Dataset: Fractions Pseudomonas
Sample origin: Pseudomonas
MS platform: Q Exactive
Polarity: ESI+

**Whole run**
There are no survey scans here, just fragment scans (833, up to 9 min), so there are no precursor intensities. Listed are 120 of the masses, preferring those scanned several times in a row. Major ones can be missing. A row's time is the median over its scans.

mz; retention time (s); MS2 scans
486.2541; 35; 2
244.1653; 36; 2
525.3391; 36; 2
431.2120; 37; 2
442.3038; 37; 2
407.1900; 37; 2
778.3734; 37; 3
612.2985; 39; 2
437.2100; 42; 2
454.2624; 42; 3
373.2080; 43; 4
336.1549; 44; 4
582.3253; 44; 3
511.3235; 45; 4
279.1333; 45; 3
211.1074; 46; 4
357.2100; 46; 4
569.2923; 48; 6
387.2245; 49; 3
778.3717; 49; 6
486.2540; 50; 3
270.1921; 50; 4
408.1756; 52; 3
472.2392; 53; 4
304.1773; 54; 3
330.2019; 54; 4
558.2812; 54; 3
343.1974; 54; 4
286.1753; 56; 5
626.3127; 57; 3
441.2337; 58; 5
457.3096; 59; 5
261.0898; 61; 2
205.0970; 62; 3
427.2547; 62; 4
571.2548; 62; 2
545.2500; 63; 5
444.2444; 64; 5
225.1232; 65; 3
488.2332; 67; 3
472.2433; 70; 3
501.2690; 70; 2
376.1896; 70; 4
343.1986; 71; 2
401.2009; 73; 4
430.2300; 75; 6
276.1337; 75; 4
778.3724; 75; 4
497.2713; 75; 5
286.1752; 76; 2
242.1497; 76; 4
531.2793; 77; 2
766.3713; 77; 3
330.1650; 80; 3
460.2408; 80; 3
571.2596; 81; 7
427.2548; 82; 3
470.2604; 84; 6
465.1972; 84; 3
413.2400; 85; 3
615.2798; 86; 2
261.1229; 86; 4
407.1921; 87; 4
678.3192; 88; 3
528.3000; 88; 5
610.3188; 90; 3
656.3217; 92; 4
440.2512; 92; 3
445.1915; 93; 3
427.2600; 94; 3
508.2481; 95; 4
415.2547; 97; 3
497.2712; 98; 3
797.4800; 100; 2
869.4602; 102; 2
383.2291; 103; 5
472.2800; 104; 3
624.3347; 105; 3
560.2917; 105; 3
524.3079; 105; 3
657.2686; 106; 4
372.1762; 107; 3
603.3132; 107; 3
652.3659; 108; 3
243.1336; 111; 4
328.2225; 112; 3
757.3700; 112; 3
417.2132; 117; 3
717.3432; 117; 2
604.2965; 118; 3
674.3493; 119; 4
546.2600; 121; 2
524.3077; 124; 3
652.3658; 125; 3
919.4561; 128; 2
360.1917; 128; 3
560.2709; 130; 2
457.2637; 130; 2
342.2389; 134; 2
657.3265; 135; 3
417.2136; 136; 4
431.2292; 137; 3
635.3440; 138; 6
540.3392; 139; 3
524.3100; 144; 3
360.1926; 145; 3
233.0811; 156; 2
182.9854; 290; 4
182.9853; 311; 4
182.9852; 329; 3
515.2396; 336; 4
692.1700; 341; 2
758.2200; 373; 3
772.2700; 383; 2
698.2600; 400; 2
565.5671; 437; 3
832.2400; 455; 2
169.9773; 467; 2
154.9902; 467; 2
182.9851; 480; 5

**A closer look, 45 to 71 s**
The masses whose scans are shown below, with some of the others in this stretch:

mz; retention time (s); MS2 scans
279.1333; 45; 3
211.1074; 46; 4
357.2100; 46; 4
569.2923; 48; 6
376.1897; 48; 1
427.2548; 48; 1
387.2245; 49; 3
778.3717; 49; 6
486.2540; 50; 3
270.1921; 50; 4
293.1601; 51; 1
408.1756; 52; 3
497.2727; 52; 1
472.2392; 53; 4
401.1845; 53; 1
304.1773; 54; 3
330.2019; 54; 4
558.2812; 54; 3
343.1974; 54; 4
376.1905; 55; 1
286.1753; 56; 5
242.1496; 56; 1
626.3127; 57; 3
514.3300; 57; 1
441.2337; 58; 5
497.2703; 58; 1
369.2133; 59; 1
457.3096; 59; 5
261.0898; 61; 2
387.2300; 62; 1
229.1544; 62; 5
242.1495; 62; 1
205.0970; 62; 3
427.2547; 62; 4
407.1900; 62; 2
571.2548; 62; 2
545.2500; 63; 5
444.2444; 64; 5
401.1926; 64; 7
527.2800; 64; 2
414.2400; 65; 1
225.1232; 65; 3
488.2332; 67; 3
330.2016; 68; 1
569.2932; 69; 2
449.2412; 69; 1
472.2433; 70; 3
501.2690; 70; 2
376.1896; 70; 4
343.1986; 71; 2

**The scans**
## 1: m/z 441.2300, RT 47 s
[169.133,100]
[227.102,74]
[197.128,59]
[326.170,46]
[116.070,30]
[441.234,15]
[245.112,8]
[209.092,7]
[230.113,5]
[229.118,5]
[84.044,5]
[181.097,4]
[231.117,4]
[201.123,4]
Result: C20H33N4O7+; most likely C20H32N4O7 as [M+H]+. No structure assigned.
Assigned peaks:
- 441.234 precursor
- 326.170 C15H24N3O5+ (C5H9NO2 lost)
- 245.112 C10H17N2O5+ (C10H16N2O2 lost)
- 231.117 C18H15+
- 230.113 C9H16N3O4+
- 229.118 C10H17N2O4+
- 227.102 C10H15N2O4+
- 209.092 C10H13N2O3+
- 201.123 C9H17N2O3+
- 197.128 C10H17N2O2+
- 181.097 C9H13N2O2+
- 169.133 C9H17N2O+
- 116.070 C5H10NO2+
- 84.044 C4H6NO+
Chance of each structure for C20H32N4O7 [M+H]+:
- CC(C)C(NC(=O)C1CCCN1)C(=O)NC(CCC(=O)O)C(=O)N1CCCC1C(=O)O (in silico) 0.22
- not listed 0.78

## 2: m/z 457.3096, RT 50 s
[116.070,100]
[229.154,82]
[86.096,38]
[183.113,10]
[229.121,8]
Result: Ranked ion formulas (unconfirmed): C24H45N2O4S+ 0.25. Small ions: 116.070 C5H10NO2+, 86.096 C5H12N+. Often a marker: 86.096 (leucine or isoleucine immonium); isomers are possible.

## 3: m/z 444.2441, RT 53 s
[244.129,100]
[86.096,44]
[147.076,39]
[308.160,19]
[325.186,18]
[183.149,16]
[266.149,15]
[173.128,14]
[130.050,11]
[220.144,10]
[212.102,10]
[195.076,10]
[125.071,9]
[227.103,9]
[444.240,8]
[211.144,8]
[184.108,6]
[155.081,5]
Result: C19H34N5O7+; most likely C19H33N5O7 as [M+H]+. No structure assigned.
Assigned peaks:
- 444.240 precursor
- 325.186 C15H25N4O4+ (C4H9NO3 lost)
- 308.160 C15H22N3O4+ (C4H12N2O3 lost)
- 266.149 C13H20N3O3+ (C6H14N2O4 lost)
- 244.129 C10H18N3O4+
- 227.103 C10H15N2O4+
- 220.144 C12H18N3O+
- 212.102 C9H14N3O3+
- 211.144 C11H19N2O2+
- 195.076 C9H11N2O3+
- 184.108 C8H14N3O2+
- 183.149 C10H19N2O+
- 173.128 C8H17N2O2+
- 155.081 C7H11N2O2+
- 147.076 C5H11N2O3+
- 130.050 C5H8NO3+
- 125.071 C6H9N2O+
- 86.096 C5H12N+

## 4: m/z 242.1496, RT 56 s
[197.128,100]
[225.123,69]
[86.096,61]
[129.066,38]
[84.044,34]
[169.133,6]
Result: Tentatively CC(C)CC1NC(=O)C(CCC(N)=O)NC1=O or a related isomer (C11H19N3O3, [M+H]+). Likely class: Carboxylic acids and derivatives.
Assigned peaks:
- 225.123 C11H17N2O3+ (NH3 lost)
- 197.128 C10H17N2O2+ (CH3NO lost)
- 169.133 C9H17N2O+ (C2H3NO2 lost)
- 129.066 C5H9N2O2+ (C6H11NO lost)
- 86.096 C5H12N+ (C6H8N2O3 lost)
- 84.044 C4H6NO+ (C7H14N2O2 lost)

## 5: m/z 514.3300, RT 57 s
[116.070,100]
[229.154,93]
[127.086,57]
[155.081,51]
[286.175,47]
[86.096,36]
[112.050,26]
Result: Small ions: 116.070 C5H10NO2+, 86.096 C5H12N+. Often a marker: 86.096 (leucine or isoleucine immonium); isomers are possible.

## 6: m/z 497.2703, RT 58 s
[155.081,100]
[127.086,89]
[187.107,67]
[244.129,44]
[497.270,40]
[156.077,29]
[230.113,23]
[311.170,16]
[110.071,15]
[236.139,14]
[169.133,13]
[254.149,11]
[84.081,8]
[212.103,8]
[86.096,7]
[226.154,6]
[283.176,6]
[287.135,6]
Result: [M+H]+ of C22H36N6O7; probably CC(NC(=O)C1CCCN1C(=O)CNC(=O)C(NC(=O)C1CCCN1C(=O)CN)C(C)C)C(=O)O or a near isomer. Likely class: Polypeptides.
Assigned peaks:
- 497.270 precursor
- 311.170 C14H23N4O4+ (C8H14N2O3 lost)
- 287.135 C11H19N4O5+
- 254.149 C12H20N3O3+
- 244.129 C10H18N3O4+
- 236.139 C12H18N3O2+
- 230.113 C9H16N3O4+
- 226.154 C11H20N3O2+
- 212.103 C9H14N3O3+
- 187.107 C8H15N2O3+
- 169.133 C9H17N2O+
- 156.077 C6H10N3O2+
- 155.081 C7H11N2O2+
- 127.086 C6H11N2O+
- 110.071 C5H8N3+
- 86.096 C5H12N+
- 84.081 C5H10N+

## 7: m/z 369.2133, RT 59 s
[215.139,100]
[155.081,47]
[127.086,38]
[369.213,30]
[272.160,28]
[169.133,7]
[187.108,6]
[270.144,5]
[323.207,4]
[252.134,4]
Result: C17H29N4O5+; most likely C17H28N4O5 as [M+H]+. No structure assigned.
Assigned peaks:
- 369.213 precursor
- 323.207 C16H27N4O3+ (CH2O2 lost)
- 272.160 C12H22N3O4+ (C5H7NO lost)
- 270.144 C12H20N3O4+ (C5H9NO lost)
- 252.134 C12H18N3O3+ (C5H11NO2 lost)
- 215.139 C10H19N2O3+ (C7H10N2O2 lost)
- 187.108 C8H15N2O3+ (C9H14N2O2 lost)
- 169.133 C9H17N2O+
- 155.081 C7H11N2O2+
- 127.086 C6H11N2O+
Chance of each structure for C17H28N4O5 [M+H]+:
- CC(C)C(NC(=O)C1CCCN1C(=O)CNC(=O)C1CCCN1)C(=O)O (in silico) 0.20
- not listed 0.80

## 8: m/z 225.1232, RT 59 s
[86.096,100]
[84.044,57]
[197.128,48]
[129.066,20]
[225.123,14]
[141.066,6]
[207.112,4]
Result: Composition C11H17N2O3+; not identified further. Likely class: Carboxylic acids and derivatives. Possibly formed in the source.
Assigned peaks:
- 225.123 precursor
- 207.112 C11H15N2O2+ (H2O lost)
- 197.128 C10H17N2O2+ (CO lost)
- 141.066 C6H9N2O2+ (C5H8O lost)
- 129.066 C5H9N2O2+ (C6H8O lost)
- 86.096 C5H12N+ (C6H5NO3 lost)
- 84.044 C4H6NO+ (C7H11NO2 lost)

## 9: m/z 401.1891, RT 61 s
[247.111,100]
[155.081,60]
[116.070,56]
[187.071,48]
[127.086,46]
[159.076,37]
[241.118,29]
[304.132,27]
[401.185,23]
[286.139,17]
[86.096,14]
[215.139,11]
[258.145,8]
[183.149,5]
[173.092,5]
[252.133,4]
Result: Small ions: 116.070 C5H10NO2+, 86.096 C5H12N+.

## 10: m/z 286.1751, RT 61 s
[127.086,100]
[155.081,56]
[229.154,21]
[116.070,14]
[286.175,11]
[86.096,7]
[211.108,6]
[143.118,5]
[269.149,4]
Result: Composition C13H24N3O4+; not identified further.
Assigned peaks:
- 286.175 precursor
- 269.149 C13H21N2O4+ (NH3 lost)
- 229.154 C11H21N2O3+ (C2H3NO lost)
- 211.108 C10H15N2O3+ (C3H9NO lost)
- 155.081 C7H11N2O2+ (C6H13NO2 lost)
- 143.118 C7H15N2O+ (C6H9NO3 lost)
- 127.086 C6H11N2O+ (C7H13NO3 lost)
- 116.070 C5H10NO2+ (C8H14N2O2 lost)
- 86.096 C5H12N+

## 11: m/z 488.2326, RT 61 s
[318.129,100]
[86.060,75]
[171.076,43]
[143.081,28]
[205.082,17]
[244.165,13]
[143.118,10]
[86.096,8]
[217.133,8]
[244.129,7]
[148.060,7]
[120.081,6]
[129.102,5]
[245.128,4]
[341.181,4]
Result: Tentatively CC(C)CC(NC(=O)CN)C(=O)N1CC(O)CC1C(=O)NCC(=O)NC(CCC(=O)O)C(=O)O or a related isomer (C20H33N5O9, [M+H]+).
Assigned peaks:
- 318.129 C12H20N3O7+ (C8H14N2O2 lost)
- 245.128 C14H17N2O2+
- 244.165 C11H22N3O3+
- 244.129 C10H18N3O4+
- 217.133 C13H17N2O+
- 205.082 C7H13N2O5+
- 171.076 C7H11N2O3+
- 148.060 C5H10NO4+
- 143.118 C7H15N2O+
- 143.081 C6H11N2O2+
- 129.102 C6H13N2O+
- 120.081 C8H10N+
- 86.096 C5H12N+
- 86.060 C4H8NO+
Chance of each structure for C20H33N5O9 [M+H]+:
- CC(C)CC(NC(=O)CN)C(=O)N1CC(O)CC1C(=O)NCC(=O)NC(CCC(=O)O)C(=O)O 0.41
- CCC(C)C(NC(=O)CN)C(=O)N1CC(O)CC1C(=O)NCC(=O)NC(CCC(=O)O)C(=O)O (in silico) 0.04
- not listed 0.55

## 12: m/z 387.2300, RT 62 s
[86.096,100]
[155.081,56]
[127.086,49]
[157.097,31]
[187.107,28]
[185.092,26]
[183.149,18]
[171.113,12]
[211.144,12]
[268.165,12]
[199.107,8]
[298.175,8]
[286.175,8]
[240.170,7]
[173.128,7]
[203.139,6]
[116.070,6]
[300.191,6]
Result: Small ions: 116.070 C5H10NO2+, 86.096 C5H12N+. Often a marker: 86.096 (leucine or isoleucine immonium); isomers are possible.

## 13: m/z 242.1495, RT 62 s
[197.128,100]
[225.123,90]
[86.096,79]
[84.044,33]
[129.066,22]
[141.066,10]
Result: Tentatively CC(C)CC1NC(=O)C(CCC(N)=O)NC1=O or a related isomer (C11H19N3O3, [M+H]+).
Assigned peaks:
- 225.123 C11H17N2O3+ (NH3 lost)
- 197.128 C10H17N2O2+ (CH3NO lost)
- 141.066 C6H9N2O2+ (C5H11NO lost)
- 129.066 C5H9N2O2+ (C6H11NO lost)
- 86.096 C5H12N+ (C6H8N2O3 lost)
- 84.044 C4H6NO+ (C7H14N2O2 lost)

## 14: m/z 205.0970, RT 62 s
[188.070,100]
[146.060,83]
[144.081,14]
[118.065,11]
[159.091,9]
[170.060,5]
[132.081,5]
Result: [M+H]+, C11H12N2O2, NC(Cc1c[nH]c2ccccc12)C(=O)O, Tryptophan [level 2] The isomer O=C(O)CNCc1c[nH]c2ccccc12 fits about as well.
Assigned peaks:
- 188.070 C11H10NO2+ (NH3 lost)
- 170.060 C11H8NO+ (H2O + NH3 lost)
- 159.091 C10H11N2+ (CH2O2 lost)
- 146.060 C9H8NO+ (C2H5NO lost)
- 144.081 C10H10N+ (CH3NO2 lost)
- 132.081 C9H10N+ (C2H3NO2 lost)
- 118.065 C8H8N+ (C3H5NO2 lost)

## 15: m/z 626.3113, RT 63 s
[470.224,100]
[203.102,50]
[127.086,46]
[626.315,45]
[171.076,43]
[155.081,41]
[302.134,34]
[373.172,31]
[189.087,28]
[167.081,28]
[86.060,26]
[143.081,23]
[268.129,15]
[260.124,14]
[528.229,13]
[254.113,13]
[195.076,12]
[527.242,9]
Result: C27H44N7O10+; most likely C27H43N7O10 as [M+H]+. No structure assigned.
Assigned peaks:
- 626.315 precursor
- 528.229 C22H34N5O10+ (C5H10N2 lost)
- 527.242 C22H35N6O9+ (C5H9NO lost)
- 373.172 C15H25N4O7+
- 195.076 C9H11N2O3+
- 171.076 C7H11N2O3+
- 167.081 C8H11N2O2+
- 155.081 C7H11N2O2+
- 143.081 C6H11N2O2+
- 127.086 C6H11N2O+
- 86.060 C4H8NO+
Chance of each structure for C27H43N7O10 [M+H]+:
- CC(C)C(N)C(=O)NCC(=O)N1CCCC1C(=O)N1CC(O)CC1C(=O)NCC(=O)N1CCCC1C(=O)NC(CO)C(=O)O (in silico) 0.18
- not listed 0.82

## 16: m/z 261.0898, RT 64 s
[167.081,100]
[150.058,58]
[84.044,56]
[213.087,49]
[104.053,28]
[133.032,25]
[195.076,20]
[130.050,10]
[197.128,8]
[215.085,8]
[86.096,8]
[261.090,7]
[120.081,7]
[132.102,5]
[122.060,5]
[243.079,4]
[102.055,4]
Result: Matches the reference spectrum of PyroGlu-Met. Formula C10H16N2O4S, ion [M+H]+, structure CSCCC(NC(=O)C1CCC(=O)N1)C(=O)O. A positional isomer or stereoisomer could give the same spectrum.
Assigned peaks:
- 261.090 precursor
- 243.079 C10H15N2O3S+ (H2O lost)
- 215.085 C9H15N2O2S+ (CH2O2 lost)
- 213.087 C9H13N2O4+ (CH4S lost)
- 195.076 C9H11N2O3+
- 167.081 C8H11N2O2+ (C2H6O2S lost)
- 150.058 C5H12NO2S+ (piece *NC(CCSC)C(=O)O)
- 133.032 C5H9O2S+ (piece *C(CCSC)C(=O)O)
- 132.102 C6H14NO2+ (C4H3NO2S lost)
- 130.050 C5H8NO3+ (C5H9NOS lost)
- 122.060 C7H8NO+ (C3H9NO3S lost)
- 120.081 C8H10N+ (C2H7NO4S lost)
- 104.053 C4H10NS+ (C6H7NO4 lost)
- 102.055 C4H8NO2+ (C6H9NO2S lost)
- 86.096 C5H12N+ (C5H5NO4S lost)
- 84.044 C4H6NO+ (piece *C1CCC(=O)N1)

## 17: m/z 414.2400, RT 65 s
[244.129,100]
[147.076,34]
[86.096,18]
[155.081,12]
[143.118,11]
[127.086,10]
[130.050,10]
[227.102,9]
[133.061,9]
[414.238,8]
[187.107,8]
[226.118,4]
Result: Ranked ion formulas (unconfirmed): C23H32N3O4+ 0.34. Small ions: 130.050 C5H8NO3+, 86.096 C5H12N+. Often a marker: 86.096 (leucine or isoleucine immonium); isomers are possible.

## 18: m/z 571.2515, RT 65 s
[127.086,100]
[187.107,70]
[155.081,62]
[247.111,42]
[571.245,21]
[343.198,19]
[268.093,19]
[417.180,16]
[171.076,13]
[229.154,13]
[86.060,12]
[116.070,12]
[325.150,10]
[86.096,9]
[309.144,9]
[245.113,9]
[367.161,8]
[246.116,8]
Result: Ranked ion formulas (unconfirmed): C26H39N2O12+ 0.24. Small ions: 116.070 C5H10NO2+, 86.096 C5H12N+, 86.060 C4H8NO+.

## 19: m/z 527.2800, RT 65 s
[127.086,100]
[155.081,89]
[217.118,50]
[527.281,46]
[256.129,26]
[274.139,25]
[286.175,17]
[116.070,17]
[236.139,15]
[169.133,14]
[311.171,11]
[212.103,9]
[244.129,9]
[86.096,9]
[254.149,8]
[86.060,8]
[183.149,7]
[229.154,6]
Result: C23H39N6O8+; most likely C23H38N6O8 as [M+H]+. No structure assigned. Likely class: Polypeptides.
Assigned peaks:
- 527.281 precursor
- 286.175 C13H24N3O4+
- 274.139 C11H20N3O5+
- 256.129 C11H18N3O4+
- 254.149 C12H20N3O3+
- 244.129 C10H18N3O4+
- 236.139 C12H18N3O2+
- 229.154 C11H21N2O3+
- 212.103 C9H14N3O3+
- 183.149 C10H19N2O+
- 169.133 C9H17N2O+
- 155.081 C7H11N2O2+
- 127.086 C6H11N2O+
- 116.070 C5H10NO2+
- 86.096 C5H12N+
- 86.060 C4H8NO+
Chance of each structure for C23H38N6O8 [M+H]+:
- CC(C)C(NC(=O)C1CCCN1C(=O)CN)C(=O)NCC(=O)N1CCCC1C(=O)NC(C(=O)O)C(C)O (in silico) 0.11
- not listed 0.89

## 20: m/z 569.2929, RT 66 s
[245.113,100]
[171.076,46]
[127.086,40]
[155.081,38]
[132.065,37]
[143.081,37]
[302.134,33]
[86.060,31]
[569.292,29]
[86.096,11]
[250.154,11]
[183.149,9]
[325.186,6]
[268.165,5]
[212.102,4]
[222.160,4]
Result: Best ion formula, uncertain: C25H41N6O9+.
Assigned peaks:
- 569.292 precursor
- 302.134 C12H20N3O6+
- 268.165 C13H22N3O3+
- 250.154 C13H20N3O2+
- 222.160 C12H20N3O+
- 212.102 C9H14N3O3+
- 183.149 C10H19N2O+
- 171.076 C7H11N2O3+
- 155.081 C7H11N2O2+
- 143.081 C6H11N2O2+
- 132.065 C5H10NO3+
- 127.086 C6H11N2O+
- 86.096 C5H12N+
- 86.060 C4H8NO+
Chance of each structure for C25H40N6O9 [M+H]+:
- CC(C)CC(NC(=O)C1CCCN1C(=O)CN)C(=O)NCC(=O)N1CC(O)CC1C(=O)N1CC(O)CC1C(=O)O (in silico) 0.14
- not listed 0.86

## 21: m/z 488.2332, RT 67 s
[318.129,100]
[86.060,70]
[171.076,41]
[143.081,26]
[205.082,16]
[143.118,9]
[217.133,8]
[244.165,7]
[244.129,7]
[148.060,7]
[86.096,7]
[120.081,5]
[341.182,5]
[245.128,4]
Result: Tentatively CC(C)CC(NC(=O)CN)C(=O)N1CC(O)CC1C(=O)NCC(=O)NC(CCC(=O)O)C(=O)O or a related isomer (C20H33N5O9, [M+H]+).
Assigned peaks:
- 318.129 C12H20N3O7+ (C8H14N2O2 lost)
- 245.128 C14H17N2O2+
- 244.165 C11H22N3O3+
- 244.129 C10H18N3O4+
- 217.133 C13H17N2O+
- 205.082 C7H13N2O5+
- 171.076 C7H11N2O3+
- 148.060 C5H10NO4+
- 143.118 C7H15N2O+
- 143.081 C6H11N2O2+
- 120.081 C8H10N+
- 86.096 C5H12N+
- 86.060 C4H8NO+
Chance of each structure for C20H33N5O9 [M+H]+:
- CC(C)CC(NC(=O)CN)C(=O)N1CC(O)CC1C(=O)NCC(=O)NC(CCC(=O)O)C(=O)O 0.41
- CCC(C)C(NC(=O)CN)C(=O)N1CC(O)CC1C(=O)NCC(=O)NC(CCC(=O)O)C(=O)O (in silico) 0.04
- not listed 0.55

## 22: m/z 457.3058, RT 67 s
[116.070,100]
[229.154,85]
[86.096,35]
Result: C22H41N4O6+; most likely C11H20N2O3 as [2M+H]+. No structure assigned. Another ion of the same compound would help confirm this.
Assigned peaks:
- 229.154 C11H21N2O3+
- 116.070 C5H10NO2+
- 86.096 C5H12N+

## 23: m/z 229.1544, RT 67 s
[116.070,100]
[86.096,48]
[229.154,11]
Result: Tentatively H-Ile-Pro-OH, CCC(C)C(N)C(=O)N1CCCC1C(=O)O or a related isomer (C11H20N2O3, [M+H]+).
Assigned peaks:
- 229.154 precursor
- 116.070 C5H10NO2+ (C6H11NO lost)
- 86.096 C5H12N+ (C6H9NO3 lost)
Chance of each structure for C11H20N2O3 [M+H]+:
- H-Ile-Pro-OH, CCC(C)C(N)C(=O)N1CCCC1C(=O)O 0.18
- Leucylproline, CC(C)CC(N)C(=O)N1CCCC1C(=O)O 0.14
- not listed 0.68

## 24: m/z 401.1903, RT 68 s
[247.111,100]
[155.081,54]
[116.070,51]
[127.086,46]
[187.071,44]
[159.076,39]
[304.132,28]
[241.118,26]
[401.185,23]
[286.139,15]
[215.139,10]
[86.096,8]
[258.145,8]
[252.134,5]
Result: Small ions: 116.070 C5H10NO2+, 86.096 C5H12N+.

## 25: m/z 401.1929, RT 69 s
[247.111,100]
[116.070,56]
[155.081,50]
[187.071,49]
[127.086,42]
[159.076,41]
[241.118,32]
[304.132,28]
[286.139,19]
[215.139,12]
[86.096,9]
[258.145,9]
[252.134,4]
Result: Small ions: 116.070 C5H10NO2+, 86.096 C5H12N+.

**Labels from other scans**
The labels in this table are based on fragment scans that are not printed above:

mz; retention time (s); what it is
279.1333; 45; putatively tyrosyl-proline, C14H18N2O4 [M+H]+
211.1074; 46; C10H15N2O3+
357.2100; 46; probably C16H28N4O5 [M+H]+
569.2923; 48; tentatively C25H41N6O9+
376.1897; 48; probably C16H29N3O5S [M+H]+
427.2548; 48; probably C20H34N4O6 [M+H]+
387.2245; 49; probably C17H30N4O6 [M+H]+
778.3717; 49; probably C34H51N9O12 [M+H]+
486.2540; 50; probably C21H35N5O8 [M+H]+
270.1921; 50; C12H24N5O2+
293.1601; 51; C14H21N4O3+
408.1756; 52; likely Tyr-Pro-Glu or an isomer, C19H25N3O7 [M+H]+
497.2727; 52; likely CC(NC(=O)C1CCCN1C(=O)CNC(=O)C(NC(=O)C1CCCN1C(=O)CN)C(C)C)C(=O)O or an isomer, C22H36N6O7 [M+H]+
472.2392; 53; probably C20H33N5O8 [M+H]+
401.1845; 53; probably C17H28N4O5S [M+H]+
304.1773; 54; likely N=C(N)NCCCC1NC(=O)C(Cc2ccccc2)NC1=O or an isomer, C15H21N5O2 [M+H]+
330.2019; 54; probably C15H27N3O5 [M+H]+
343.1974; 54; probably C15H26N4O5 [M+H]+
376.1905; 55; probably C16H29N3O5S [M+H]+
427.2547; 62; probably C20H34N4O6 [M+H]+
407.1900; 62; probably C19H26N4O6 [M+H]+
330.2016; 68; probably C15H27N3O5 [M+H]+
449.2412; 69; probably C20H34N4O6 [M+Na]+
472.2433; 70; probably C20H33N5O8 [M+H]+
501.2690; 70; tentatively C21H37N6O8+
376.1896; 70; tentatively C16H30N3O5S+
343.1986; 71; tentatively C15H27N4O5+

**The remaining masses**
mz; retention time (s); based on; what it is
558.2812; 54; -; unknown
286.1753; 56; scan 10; C13H24N3O4+
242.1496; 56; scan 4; tentatively CC(C)CC1NC(=O)C(CCC(N)=O)NC1=O or an isomer, C11H19N3O3 [M+H]+
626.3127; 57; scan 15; probably C27H43N7O10 [M+H]+
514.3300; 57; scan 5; unknown
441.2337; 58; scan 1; probably C20H32N4O7 [M+H]+
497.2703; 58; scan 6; likely CC(NC(=O)C1CCCN1C(=O)CNC(=O)C(NC(=O)C1CCCN1C(=O)CN)C(C)C)C(=O)O or an isomer, C22H36N6O7 [M+H]+
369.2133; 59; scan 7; probably C17H28N4O5 [M+H]+
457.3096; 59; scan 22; probably C11H20N2O3 [2M+H]+
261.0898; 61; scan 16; putatively PyroGlu-Met, C10H16N2O4S [M+H]+
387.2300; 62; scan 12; unknown
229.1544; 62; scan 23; tentatively H-Ile-Pro-OH or an isomer, C11H20N2O3 [M+H]+
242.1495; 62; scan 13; tentatively CC(C)CC1NC(=O)C(CCC(N)=O)NC1=O or an isomer, C11H19N3O3 [M+H]+
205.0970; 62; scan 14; putatively Tryptophan or an isomer, C11H12N2O2 [M+H]+
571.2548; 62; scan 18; unknown
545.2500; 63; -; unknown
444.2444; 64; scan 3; probably C19H33N5O7 [M+H]+
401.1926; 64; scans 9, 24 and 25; unknown
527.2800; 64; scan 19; probably C23H38N6O8 [M+H]+
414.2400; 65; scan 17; unknown
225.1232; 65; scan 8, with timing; probably [M+H-NH3]+ of the molecule that gives 242.1495 (tentatively CC(C)CC1NC(=O)C(CCC(N)=O)NC1=O or an isomer)
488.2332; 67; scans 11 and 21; tentatively CC(C)CC(NC(=O)CN)C(=O)N1CC(O)CC1C(=O)NCC(=O)NC(CCC(=O)O)C(=O)O or an isomer, C20H33N5O9 [M+H]+
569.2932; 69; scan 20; tentatively C25H41N6O9+

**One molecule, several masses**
- At 62 s, 2 masses probably come from one molecule, tentatively CC(C)CC1NC(=O)C(CCC(N)=O)NC1=O or an isomer (C11H19N3O3): 242.1495 [M+H]+ and 225.1232 [M+H-NH3]+.